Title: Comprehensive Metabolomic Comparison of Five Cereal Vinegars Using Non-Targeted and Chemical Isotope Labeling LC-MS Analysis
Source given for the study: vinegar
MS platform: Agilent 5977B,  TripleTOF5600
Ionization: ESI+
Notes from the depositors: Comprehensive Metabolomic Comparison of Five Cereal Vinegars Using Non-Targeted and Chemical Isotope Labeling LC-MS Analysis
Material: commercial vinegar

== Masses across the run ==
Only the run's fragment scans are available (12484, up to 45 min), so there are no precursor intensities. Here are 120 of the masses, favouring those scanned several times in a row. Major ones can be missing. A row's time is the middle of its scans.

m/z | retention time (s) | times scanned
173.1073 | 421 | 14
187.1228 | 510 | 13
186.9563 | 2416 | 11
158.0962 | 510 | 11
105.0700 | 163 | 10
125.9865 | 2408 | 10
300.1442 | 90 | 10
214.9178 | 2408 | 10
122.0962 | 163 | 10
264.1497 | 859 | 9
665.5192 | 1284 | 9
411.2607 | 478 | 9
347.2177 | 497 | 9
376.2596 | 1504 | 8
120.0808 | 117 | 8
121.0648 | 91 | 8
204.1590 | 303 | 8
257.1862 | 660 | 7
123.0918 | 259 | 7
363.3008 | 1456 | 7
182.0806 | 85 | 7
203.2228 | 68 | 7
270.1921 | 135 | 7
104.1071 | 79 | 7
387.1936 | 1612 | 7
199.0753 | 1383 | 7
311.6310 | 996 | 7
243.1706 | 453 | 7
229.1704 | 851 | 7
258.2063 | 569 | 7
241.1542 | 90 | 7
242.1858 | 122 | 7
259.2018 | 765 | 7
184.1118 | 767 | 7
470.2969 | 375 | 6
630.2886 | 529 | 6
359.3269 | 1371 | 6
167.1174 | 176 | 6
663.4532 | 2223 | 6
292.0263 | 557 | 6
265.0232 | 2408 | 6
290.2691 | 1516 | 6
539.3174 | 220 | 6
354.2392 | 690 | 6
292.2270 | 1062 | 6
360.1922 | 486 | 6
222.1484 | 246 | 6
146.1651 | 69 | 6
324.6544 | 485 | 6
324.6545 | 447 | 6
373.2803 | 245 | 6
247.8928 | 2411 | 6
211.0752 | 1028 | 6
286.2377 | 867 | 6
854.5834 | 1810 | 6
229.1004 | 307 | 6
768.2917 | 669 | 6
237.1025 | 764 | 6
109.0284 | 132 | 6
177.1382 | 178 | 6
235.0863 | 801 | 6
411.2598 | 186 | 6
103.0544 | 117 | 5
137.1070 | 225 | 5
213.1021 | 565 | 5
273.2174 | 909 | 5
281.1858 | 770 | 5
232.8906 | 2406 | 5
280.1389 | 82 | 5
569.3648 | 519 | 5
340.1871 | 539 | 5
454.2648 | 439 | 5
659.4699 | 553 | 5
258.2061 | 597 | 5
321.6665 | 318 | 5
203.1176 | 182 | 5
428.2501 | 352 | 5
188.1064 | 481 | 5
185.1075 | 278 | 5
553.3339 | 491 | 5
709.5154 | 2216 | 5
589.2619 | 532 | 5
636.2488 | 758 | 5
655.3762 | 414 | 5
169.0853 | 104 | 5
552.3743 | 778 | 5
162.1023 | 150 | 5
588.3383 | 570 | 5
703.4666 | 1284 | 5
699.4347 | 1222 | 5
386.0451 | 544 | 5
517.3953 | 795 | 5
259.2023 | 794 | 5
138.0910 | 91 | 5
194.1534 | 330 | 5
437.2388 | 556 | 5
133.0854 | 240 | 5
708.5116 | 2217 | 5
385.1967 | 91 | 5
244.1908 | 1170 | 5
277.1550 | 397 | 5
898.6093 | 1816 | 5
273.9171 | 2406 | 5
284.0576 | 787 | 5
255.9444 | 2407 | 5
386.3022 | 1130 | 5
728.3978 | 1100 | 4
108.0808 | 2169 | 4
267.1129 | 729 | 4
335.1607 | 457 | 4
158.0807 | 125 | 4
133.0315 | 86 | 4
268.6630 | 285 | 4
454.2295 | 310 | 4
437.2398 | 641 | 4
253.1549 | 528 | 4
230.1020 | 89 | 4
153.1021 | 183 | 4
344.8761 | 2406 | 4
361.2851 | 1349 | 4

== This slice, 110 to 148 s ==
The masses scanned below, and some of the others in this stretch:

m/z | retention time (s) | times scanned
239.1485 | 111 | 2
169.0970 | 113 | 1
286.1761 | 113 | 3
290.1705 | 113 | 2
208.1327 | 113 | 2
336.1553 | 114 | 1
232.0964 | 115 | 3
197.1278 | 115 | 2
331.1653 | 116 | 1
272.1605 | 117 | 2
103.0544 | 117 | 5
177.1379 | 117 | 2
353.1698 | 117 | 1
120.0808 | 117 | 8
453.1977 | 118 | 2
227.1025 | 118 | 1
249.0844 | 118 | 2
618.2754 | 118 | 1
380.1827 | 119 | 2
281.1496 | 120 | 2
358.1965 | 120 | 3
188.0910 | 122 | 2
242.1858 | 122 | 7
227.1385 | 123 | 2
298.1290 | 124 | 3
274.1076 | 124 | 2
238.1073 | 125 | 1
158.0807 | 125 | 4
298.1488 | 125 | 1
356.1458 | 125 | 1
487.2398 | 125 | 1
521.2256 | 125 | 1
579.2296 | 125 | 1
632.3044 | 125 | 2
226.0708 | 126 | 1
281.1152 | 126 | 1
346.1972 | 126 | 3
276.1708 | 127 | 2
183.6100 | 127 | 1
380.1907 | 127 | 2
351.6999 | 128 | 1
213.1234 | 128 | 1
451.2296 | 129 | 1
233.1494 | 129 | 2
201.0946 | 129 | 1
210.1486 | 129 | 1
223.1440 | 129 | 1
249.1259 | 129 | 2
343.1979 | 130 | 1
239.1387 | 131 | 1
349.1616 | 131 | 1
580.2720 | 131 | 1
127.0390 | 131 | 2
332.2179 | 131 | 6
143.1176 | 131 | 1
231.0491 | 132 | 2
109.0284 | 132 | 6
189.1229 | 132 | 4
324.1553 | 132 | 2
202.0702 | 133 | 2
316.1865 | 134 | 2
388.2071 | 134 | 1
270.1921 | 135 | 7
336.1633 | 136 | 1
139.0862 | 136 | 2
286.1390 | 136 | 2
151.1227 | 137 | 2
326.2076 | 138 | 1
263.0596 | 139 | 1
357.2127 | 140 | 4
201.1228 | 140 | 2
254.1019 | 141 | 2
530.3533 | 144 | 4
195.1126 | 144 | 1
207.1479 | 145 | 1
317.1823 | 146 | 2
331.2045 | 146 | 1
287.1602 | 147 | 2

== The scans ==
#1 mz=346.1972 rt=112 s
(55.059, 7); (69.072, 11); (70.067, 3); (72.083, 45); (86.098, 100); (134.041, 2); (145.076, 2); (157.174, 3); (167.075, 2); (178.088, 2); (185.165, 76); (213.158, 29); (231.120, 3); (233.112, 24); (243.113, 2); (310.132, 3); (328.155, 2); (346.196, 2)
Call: Composition C15H28N3O6+; not identified further. This scan alone may not settle the call. Some main peaks are unassigned, so the spectrum may be mixed.

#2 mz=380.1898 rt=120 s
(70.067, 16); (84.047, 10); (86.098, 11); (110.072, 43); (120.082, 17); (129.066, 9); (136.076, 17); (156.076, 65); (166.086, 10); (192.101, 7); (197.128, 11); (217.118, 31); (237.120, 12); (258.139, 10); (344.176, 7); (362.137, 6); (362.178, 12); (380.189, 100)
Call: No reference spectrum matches. No formula scored well. Mass differences fit H2O to 362.178. Small ions: 86.098 C5H12N+.

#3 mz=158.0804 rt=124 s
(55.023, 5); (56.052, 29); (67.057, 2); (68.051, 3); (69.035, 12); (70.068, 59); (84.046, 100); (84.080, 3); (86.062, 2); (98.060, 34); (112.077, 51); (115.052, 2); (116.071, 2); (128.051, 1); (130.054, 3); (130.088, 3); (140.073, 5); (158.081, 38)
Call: Composition C7H12NO3+; not identified further. This scan alone may not settle the call.

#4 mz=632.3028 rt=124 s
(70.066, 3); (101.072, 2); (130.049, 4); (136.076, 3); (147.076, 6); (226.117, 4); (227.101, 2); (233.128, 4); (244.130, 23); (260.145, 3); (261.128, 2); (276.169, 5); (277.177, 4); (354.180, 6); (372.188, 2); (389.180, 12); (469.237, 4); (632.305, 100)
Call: Tentatively Gliadins, NC(=O)CCC(NC(=O)C1CCCN1C(=O)C(CCC(N)=O)NC(=O)C1CCCN1C(=O)C(N)Cc1ccc(O)cc1)C(=O)O or a related isomer (C29H41N7O9, [M+H]+). Estimated probability 0.51.
Peak assignments: 632.305: C29H42N7O9+ (precursor) | 372.188: C15H26N5O6+ | 261.128: C19H17O+ | 260.145: C19H18N+ | 233.128: C13H17N2O2+ | 147.076: C5H11N2O3+ | 136.076: C8H10NO+ | 130.049: C5H8NO3+ | 101.072: C4H9N2O+ | 70.066: C4H8N+
Chance of each structure for C29H41N7O9 [M+H]+: Gliadins, NC(=O)CCC(NC(=O)C1CCCN1C(=O)C(CCC(N)=O)NC(=O)C1CCCN1C(=O)C(N)Cc1ccc(O)cc1)C(=O)O, p=0.35 | none of these, p=0.65

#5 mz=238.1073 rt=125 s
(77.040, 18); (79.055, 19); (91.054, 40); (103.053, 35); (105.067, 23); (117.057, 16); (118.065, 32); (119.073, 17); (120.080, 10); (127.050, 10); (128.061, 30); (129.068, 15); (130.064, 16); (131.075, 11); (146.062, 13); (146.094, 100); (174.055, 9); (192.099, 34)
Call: Composition C12H16NO4+; not identified further.

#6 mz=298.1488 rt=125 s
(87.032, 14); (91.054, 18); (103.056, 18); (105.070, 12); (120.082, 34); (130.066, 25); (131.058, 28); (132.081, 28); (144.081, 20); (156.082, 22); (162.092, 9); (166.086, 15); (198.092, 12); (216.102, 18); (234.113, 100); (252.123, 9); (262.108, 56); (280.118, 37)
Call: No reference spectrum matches. No formula scored well. Small ions: 132.081 C9H10N+, 120.082 C8H10N+, 105.070 C8H9+, 91.054 C7H7+. Often a marker: 120.082 (phenylalanine immonium), 91.054 (benzyl or tropylium); isomers are possible.

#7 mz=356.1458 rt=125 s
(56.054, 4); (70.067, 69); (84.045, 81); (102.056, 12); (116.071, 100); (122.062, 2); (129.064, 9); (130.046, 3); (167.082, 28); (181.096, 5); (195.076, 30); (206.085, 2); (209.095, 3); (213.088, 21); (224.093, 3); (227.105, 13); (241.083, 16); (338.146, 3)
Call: Ion C15H22N3O7+, likely [M+H]+ of C15H21N3O7; structure open. Estimated probability 0.71.
Peak assignments: 241.083: C10H13N2O5+ | 227.105: C13H13N3O+• | 213.088: C9H13N2O4+ | 195.076: C9H11N2O3+ | 181.096: C9H13N2O2+ | 167.082: C8H11N2O2+ | 116.071: C5H10NO2+ | 102.056: C4H8NO2+ | 84.045: C4H6NO+
Chance of each structure: Glu-Glu-Pro, NC(CCC(=O)O)C(=O)NC(CCC(=O)O)C(=O)N1CCCC1C(=O)O as [M+H-H2O]+, p=0.18 | O=C(O)CCC(NC(=O)C1CCC(=O)N1)C(=O)N1CCCC1C(=O)O as [M+H]+ (in silico), p=0.13 | none of these, p=0.69

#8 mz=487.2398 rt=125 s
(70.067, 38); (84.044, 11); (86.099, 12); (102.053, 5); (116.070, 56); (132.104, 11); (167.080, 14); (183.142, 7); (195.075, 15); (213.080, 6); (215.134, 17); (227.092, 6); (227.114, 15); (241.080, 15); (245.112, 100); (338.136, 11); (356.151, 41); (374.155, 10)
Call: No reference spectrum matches. No formula scored well. Small ions: 116.070 C5H10NO2+, 84.044 C4H6NO+.

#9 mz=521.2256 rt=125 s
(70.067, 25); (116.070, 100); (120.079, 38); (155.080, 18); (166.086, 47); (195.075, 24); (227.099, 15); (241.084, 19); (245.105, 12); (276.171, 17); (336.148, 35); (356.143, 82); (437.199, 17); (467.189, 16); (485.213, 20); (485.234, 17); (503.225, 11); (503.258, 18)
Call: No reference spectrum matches. No formula scored well. Small ions: 116.070 C5H10NO2+.

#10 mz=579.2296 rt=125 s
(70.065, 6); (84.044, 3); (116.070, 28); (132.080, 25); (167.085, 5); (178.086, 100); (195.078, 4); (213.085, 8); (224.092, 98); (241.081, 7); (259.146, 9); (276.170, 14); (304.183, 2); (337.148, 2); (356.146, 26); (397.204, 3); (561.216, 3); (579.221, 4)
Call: Formula only (level 4): C32H32F2N2O6, [M+H]+.
Peak assignments: 213.085: C10H11F2N2O+ | 178.086: C10H12NO2+ | 167.085: C13H11+ | 132.080: C9H10N+ | 116.070: C5H10NO2+ | 70.065: C4H8N+

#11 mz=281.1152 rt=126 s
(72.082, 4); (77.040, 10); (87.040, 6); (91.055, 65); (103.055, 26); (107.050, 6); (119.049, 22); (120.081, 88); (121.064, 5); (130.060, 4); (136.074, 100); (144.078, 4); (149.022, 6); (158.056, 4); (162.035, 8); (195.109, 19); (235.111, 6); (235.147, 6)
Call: Ion C13H17N2O5+, likely [M+H]+ of C13H16N2O5; structure open. Estimated probability 0.96. Class: Carboxylic acids and derivatives.
Peak assignments: 149.022: C8H5O3+ | 121.064: C8H9O+ | 120.081: C8H10N+ | 119.049: C8H7O+ | 107.050: C7H7O+ | 103.055: C8H7+ | 91.055: C7H7+
Chance of each structure for C13H16N2O5 [M+H]+: H-phe-asp-oh, NC(Cc1ccccc1)C(=O)NC(CC(=O)O)C(=O)O, p=0.38 | Asp-Phe, NC(CC(=O)O)C(=O)NC(Cc1ccccc1)C(=O)O, p=0.09 | none of these, p=0.53

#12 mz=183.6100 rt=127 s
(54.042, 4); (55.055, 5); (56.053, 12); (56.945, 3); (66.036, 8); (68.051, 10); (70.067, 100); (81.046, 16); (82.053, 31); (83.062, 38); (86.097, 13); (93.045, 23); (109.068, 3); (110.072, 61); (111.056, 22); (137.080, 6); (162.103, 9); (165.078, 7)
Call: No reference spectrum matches. No formula scored well.

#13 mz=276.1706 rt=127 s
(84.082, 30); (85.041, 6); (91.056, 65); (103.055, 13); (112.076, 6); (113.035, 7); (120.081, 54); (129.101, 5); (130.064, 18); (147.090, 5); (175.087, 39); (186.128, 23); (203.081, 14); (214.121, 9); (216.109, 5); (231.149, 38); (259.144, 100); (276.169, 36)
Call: Composition C15H22N3O2+; not identified further. Estimated probability 1.00. Class: Carboxylic acids and derivatives.
Peak assignments: 276.169: C15H22N3O2+ (precursor) | 259.144: C15H19N2O2+ | 231.149: C14H19N2O+ | 214.121: C14H16NO+ | 203.081: C11H11N2O2+ | 186.128: C13H16N+ | 175.087: C10H11N2O+ | 130.064: C9H8N+ | 129.101: C6H13N2O+ | 120.081: C8H10N+ | 113.035: C4H5N2O2+ | 112.076: C6H10NO+ | 103.055: C8H7+
Chance of each structure for C15H21N3O2 [M+H]+: 3-(4-aminobutyl)-6-benzylpiperazine-2,5-dione, NCCCCC1NC(=O)C(Cc2ccccc2)NC1=O, p=0.41 | none of these, p=0.59

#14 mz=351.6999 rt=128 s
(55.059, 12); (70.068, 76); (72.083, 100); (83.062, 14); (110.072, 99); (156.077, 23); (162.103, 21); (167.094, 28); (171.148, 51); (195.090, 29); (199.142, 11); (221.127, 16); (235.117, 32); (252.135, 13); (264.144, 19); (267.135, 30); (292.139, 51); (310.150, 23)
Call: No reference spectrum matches. No formula scored well.

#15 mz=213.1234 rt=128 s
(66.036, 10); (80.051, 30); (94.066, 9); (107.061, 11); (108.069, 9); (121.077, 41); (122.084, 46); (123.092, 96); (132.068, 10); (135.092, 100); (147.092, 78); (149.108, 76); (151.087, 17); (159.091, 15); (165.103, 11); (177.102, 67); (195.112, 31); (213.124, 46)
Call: Composition C10H17N2O3+; not identified further. Estimated probability 1.00. Class: Diazines. Possibly formed in the source.
Peak assignments: 213.124: C10H17N2O3+ (precursor) | 195.112: C10H15N2O2+ | 177.102: C10H13N2O+ | 165.103: C9H13N2O+ | 159.091: C10H11N2+ | 151.087: C8H11N2O+ | 149.108: C9H13N2+ | 147.092: C9H11N2+ | 135.092: C8H11N2+ | 132.068: C8H8N2+• | 123.092: C7H11N2+ | 122.084: C7H10N2+• | 121.077: C7H9N2+ | 107.061: C6H7N2+ | 94.066: C6H8N+

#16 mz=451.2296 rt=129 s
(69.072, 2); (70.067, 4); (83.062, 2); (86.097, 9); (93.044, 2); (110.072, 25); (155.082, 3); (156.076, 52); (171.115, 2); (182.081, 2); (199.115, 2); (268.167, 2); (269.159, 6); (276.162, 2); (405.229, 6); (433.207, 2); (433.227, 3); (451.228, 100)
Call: Ion formula probably C20H31N6O6+. Estimated probability 0.83. Class: Polypeptides.
Peak assignments: 451.228: C20H31N6O6+ (precursor) | 269.159: C12H21N4O3+ | 156.076: C6H10N3O2+ | 155.082: C7H11N2O2+ | 110.072: C5H8N3+ | 86.097: C5H12N+

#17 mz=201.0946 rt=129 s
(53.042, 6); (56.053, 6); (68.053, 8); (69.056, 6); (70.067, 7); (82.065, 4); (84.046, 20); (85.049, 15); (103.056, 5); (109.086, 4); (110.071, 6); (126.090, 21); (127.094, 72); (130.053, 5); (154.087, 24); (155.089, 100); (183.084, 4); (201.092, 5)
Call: Composition C9H14NO4+; not identified further. What was isolated is the M+1 isotope of that ion.

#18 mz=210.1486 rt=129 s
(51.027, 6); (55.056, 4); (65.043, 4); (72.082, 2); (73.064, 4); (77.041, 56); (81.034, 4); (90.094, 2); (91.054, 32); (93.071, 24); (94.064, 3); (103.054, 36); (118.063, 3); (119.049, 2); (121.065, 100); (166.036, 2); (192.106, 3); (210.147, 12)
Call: Composition C12H20NO2+; not identified further. Estimated probability 0.98.
Peak assignments: 210.147: C12H20NO2+ (precursor) | 121.065: C8H9O+ | 103.054: C8H7+ | 91.054: C7H7+

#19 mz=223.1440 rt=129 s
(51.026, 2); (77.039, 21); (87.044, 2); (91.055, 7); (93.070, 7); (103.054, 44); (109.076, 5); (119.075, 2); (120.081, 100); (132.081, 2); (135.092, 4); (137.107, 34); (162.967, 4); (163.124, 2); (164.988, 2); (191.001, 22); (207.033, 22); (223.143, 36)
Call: Composition C12H19N2O2+; not identified further. Estimated probability 0.96.
Peak assignments: 223.143: C12H19N2O2+ (precursor) | 137.107: C8H13N2+ | 120.081: C8H10N+ | 109.076: C6H9N2+ | 103.054: C8H7+ | 93.070: C7H9+ | 91.055: C7H7+ | 77.039: C6H5+

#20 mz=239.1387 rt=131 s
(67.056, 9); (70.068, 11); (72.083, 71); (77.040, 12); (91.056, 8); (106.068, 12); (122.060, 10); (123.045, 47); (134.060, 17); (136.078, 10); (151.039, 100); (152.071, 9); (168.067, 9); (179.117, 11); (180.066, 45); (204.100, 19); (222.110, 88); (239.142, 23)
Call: Ion C12H19N2O3+, likely [M+H]+ of C12H18N2O3; structure open. Estimated probability 0.95.
Peak assignments: 180.066: C9H10NO3+ | 179.117: C10H15N2O+ | 168.067: C8H10NO3+ | 152.071: C8H10NO2+ | 151.039: C8H7O3+ | 134.060: C8H8NO+ | 123.045: C7H7O2+ | 122.060: C7H8NO+ | 77.040: C6H5+

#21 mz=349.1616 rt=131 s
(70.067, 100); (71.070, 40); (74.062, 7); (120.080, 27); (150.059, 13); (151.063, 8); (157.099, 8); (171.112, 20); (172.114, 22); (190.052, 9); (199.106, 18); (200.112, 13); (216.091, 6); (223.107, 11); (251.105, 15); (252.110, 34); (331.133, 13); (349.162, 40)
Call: Composition C14H26N3O5S+; not identified further. What was isolated is the M+1 isotope of that ion.

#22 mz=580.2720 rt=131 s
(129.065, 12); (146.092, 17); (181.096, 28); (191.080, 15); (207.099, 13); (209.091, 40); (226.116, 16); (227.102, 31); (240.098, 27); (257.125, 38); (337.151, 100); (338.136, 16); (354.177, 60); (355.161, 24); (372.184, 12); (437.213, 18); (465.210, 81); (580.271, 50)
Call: Ion C25H38N7O9+, likely [M+H]+ of C25H37N7O9; structure open. Estimated probability 0.98.
Peak assignments: 580.271: C25H38N7O9+ (precursor) | 437.213: C19H29N6O6+ | 355.161: C15H23N4O6+ | 227.102: C10H15N2O4+ | 209.091: C10H13N2O3+ | 181.096: C9H13N2O2+ | 146.092: C5H12N3O2+ | 129.065: C5H9N2O2+
Chance of each structure for C25H37N7O9 [M+H]+: NC(=O)CCC(NC(=O)C1CCCN1C(=O)C1CCC(=O)N1)C(=O)NC(CCC(N)=O)C(=O)N1CCCC1C(=O)O (in silico), p=0.17 | none of these, p=0.83

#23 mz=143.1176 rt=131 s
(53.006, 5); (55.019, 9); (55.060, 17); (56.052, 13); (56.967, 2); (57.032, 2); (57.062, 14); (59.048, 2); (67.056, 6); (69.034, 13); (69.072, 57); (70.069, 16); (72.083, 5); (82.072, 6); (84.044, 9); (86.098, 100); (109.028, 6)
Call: Ion formula probably C7H15N2O+. Some main peaks are unassigned, so the spectrum may be mixed.

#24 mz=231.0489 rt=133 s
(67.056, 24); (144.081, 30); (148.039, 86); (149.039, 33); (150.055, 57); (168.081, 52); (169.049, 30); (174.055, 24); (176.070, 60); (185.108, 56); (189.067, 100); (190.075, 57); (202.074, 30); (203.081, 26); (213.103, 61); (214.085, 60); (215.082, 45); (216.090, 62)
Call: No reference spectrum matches. No formula scored well.

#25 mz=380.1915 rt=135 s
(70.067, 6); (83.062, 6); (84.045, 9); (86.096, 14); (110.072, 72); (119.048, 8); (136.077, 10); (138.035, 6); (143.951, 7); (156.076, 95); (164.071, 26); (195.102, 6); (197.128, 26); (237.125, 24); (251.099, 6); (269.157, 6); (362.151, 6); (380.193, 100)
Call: Ion formula probably C17H26N5O5+. Estimated probability 0.54.
Peak assignments: 380.193: C17H26N5O5+ (precursor) | 237.125: C12H17N2O3+ | 197.128: C10H17N2O2+ | 195.102: C11H15O3+ | 164.071: C9H10NO2+ | 156.076: C6H10N3O2+ | 136.077: C8H10NO+ | 110.072: C5H8N3+ | 86.096: C5H12N+ | 84.045: C4H6NO+

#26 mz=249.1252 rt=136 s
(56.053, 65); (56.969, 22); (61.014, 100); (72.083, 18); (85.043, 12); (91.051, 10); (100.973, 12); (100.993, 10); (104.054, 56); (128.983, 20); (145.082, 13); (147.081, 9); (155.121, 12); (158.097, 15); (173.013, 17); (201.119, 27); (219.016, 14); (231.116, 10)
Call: Ion formula probably C10H21N2O3S+. This spectrum alone may not be enough to confirm it. Some main peaks are unassigned, so the spectrum may be mixed.

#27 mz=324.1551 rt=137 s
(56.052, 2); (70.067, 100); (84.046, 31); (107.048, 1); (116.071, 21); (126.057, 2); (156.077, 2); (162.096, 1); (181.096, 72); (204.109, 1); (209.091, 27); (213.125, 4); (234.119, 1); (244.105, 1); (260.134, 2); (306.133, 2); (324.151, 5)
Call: Ion C15H22N3O5+, likely [M+H]+ of C15H21N3O5; structure open. Some main peaks are unassigned, so the spectrum may be mixed.

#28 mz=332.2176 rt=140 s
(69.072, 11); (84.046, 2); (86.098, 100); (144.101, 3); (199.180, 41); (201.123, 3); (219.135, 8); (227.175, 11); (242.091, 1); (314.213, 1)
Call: Ion C15H30N3O5+, likely [M+H]+ of C15H29N3O5; structure open.

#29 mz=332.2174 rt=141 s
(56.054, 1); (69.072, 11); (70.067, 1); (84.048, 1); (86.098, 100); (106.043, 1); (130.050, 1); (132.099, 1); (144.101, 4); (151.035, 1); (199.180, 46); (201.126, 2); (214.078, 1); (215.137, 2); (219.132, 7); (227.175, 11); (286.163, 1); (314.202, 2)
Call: Composition C15H30N3O5+; not identified further. This scan alone may not settle the call.

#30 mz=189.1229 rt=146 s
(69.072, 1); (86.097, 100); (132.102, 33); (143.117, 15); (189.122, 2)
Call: Ion C8H17N2O3+, likely [M+H]+ of C8H16N2O3; structure open. Estimated probability 0.98. Class: Carboxylic acids and derivatives.
Peak assignments: 189.122: C8H17N2O3+ (precursor) | 143.117: C7H15N2O+ | 132.102: C6H14NO2+ | 86.097: C5H12N+
Chance of each structure for C8H16N2O3 [M+H]+: Gly-Ile, CCC(C)C(NC(=O)CN)C(=O)O, p=0.08 | Gly-Leu, CC(C)CC(NC(=O)CN)C(=O)O, p=0.08 | none of these, p=0.84

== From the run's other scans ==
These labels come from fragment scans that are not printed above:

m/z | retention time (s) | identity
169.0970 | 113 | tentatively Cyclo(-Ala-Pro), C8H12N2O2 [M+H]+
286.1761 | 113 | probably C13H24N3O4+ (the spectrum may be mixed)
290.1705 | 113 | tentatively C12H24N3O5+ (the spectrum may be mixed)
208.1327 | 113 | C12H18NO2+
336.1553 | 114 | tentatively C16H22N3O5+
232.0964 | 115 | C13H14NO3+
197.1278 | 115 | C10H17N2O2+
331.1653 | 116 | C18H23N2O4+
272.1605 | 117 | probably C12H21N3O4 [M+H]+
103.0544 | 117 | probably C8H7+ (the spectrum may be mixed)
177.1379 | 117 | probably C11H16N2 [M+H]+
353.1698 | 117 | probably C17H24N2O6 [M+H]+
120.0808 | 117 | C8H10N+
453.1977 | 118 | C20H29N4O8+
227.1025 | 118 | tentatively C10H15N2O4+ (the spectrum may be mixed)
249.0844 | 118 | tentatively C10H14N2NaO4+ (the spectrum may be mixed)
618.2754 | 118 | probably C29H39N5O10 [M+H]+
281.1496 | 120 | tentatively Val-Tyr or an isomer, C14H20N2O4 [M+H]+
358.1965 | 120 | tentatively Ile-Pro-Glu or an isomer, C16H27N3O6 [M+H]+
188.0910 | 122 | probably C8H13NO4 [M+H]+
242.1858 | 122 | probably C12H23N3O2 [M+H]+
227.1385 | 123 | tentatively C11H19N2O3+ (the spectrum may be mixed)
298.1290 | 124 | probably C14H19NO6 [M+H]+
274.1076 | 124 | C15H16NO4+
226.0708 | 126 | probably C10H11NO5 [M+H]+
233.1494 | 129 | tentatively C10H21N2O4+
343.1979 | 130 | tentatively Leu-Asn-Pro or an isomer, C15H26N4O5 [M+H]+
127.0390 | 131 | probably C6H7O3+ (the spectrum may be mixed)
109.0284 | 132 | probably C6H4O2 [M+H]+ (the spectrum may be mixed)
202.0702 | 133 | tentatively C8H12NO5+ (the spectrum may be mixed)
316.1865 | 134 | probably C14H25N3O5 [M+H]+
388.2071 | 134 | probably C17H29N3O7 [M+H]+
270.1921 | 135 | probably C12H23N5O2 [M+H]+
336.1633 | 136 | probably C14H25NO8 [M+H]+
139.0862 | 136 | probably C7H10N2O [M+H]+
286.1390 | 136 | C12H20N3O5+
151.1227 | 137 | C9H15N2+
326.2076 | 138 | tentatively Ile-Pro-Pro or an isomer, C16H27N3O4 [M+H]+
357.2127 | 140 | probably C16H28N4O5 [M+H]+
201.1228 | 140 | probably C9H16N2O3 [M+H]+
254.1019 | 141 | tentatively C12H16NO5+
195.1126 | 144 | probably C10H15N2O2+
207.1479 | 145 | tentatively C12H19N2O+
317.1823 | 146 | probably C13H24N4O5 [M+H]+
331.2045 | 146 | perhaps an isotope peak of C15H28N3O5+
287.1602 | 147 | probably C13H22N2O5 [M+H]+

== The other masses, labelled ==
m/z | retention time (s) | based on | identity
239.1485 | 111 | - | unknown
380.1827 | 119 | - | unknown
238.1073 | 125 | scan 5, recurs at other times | probably C12H16NO4+ (perhaps background, or a peak's tail)
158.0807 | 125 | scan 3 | probably C7H12NO3+
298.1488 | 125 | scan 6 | unknown
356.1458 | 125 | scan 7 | probably C15H21N3O7 [M+H]+
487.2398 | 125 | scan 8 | unknown
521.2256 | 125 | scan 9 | unknown
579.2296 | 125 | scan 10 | probably C32H32F2N2O6 [M+H]+
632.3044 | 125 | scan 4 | tentatively Gliadins or an isomer, C29H41N7O9 [M+H]+
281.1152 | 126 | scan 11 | probably C13H16N2O5 [M+H]+
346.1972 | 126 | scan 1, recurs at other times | probably C15H28N3O6+ (the spectrum may be mixed) (perhaps background, or a peak's tail)
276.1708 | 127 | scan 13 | C15H22N3O2+
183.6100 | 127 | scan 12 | unknown
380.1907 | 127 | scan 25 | tentatively C17H26N5O5+
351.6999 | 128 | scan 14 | unknown
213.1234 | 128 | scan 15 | C10H17N2O3+
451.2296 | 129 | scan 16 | tentatively C20H31N6O6+
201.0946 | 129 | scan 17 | perhaps an isotope peak of C9H14NO4+
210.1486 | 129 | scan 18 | C12H20NO2+
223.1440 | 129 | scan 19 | C12H19N2O2+
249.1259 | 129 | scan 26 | tentatively C10H21N2O3S+ (the spectrum may be mixed)
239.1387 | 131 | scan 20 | probably C12H18N2O3 [M+H]+
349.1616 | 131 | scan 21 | perhaps an isotope peak of C14H26N3O5S+
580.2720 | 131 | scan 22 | probably C25H37N7O9 [M+H]+
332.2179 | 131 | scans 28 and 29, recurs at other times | probably C15H29N3O5 [M+H]+ (perhaps background, or a peak's tail)
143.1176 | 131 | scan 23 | tentatively C7H15N2O+ (the spectrum may be mixed)
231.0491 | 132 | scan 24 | unknown
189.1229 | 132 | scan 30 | probably C8H16N2O3 [M+H]+
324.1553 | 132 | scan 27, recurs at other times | probably C15H21N3O5 [M+H]+ (the spectrum may be mixed) (perhaps background, or a peak's tail)
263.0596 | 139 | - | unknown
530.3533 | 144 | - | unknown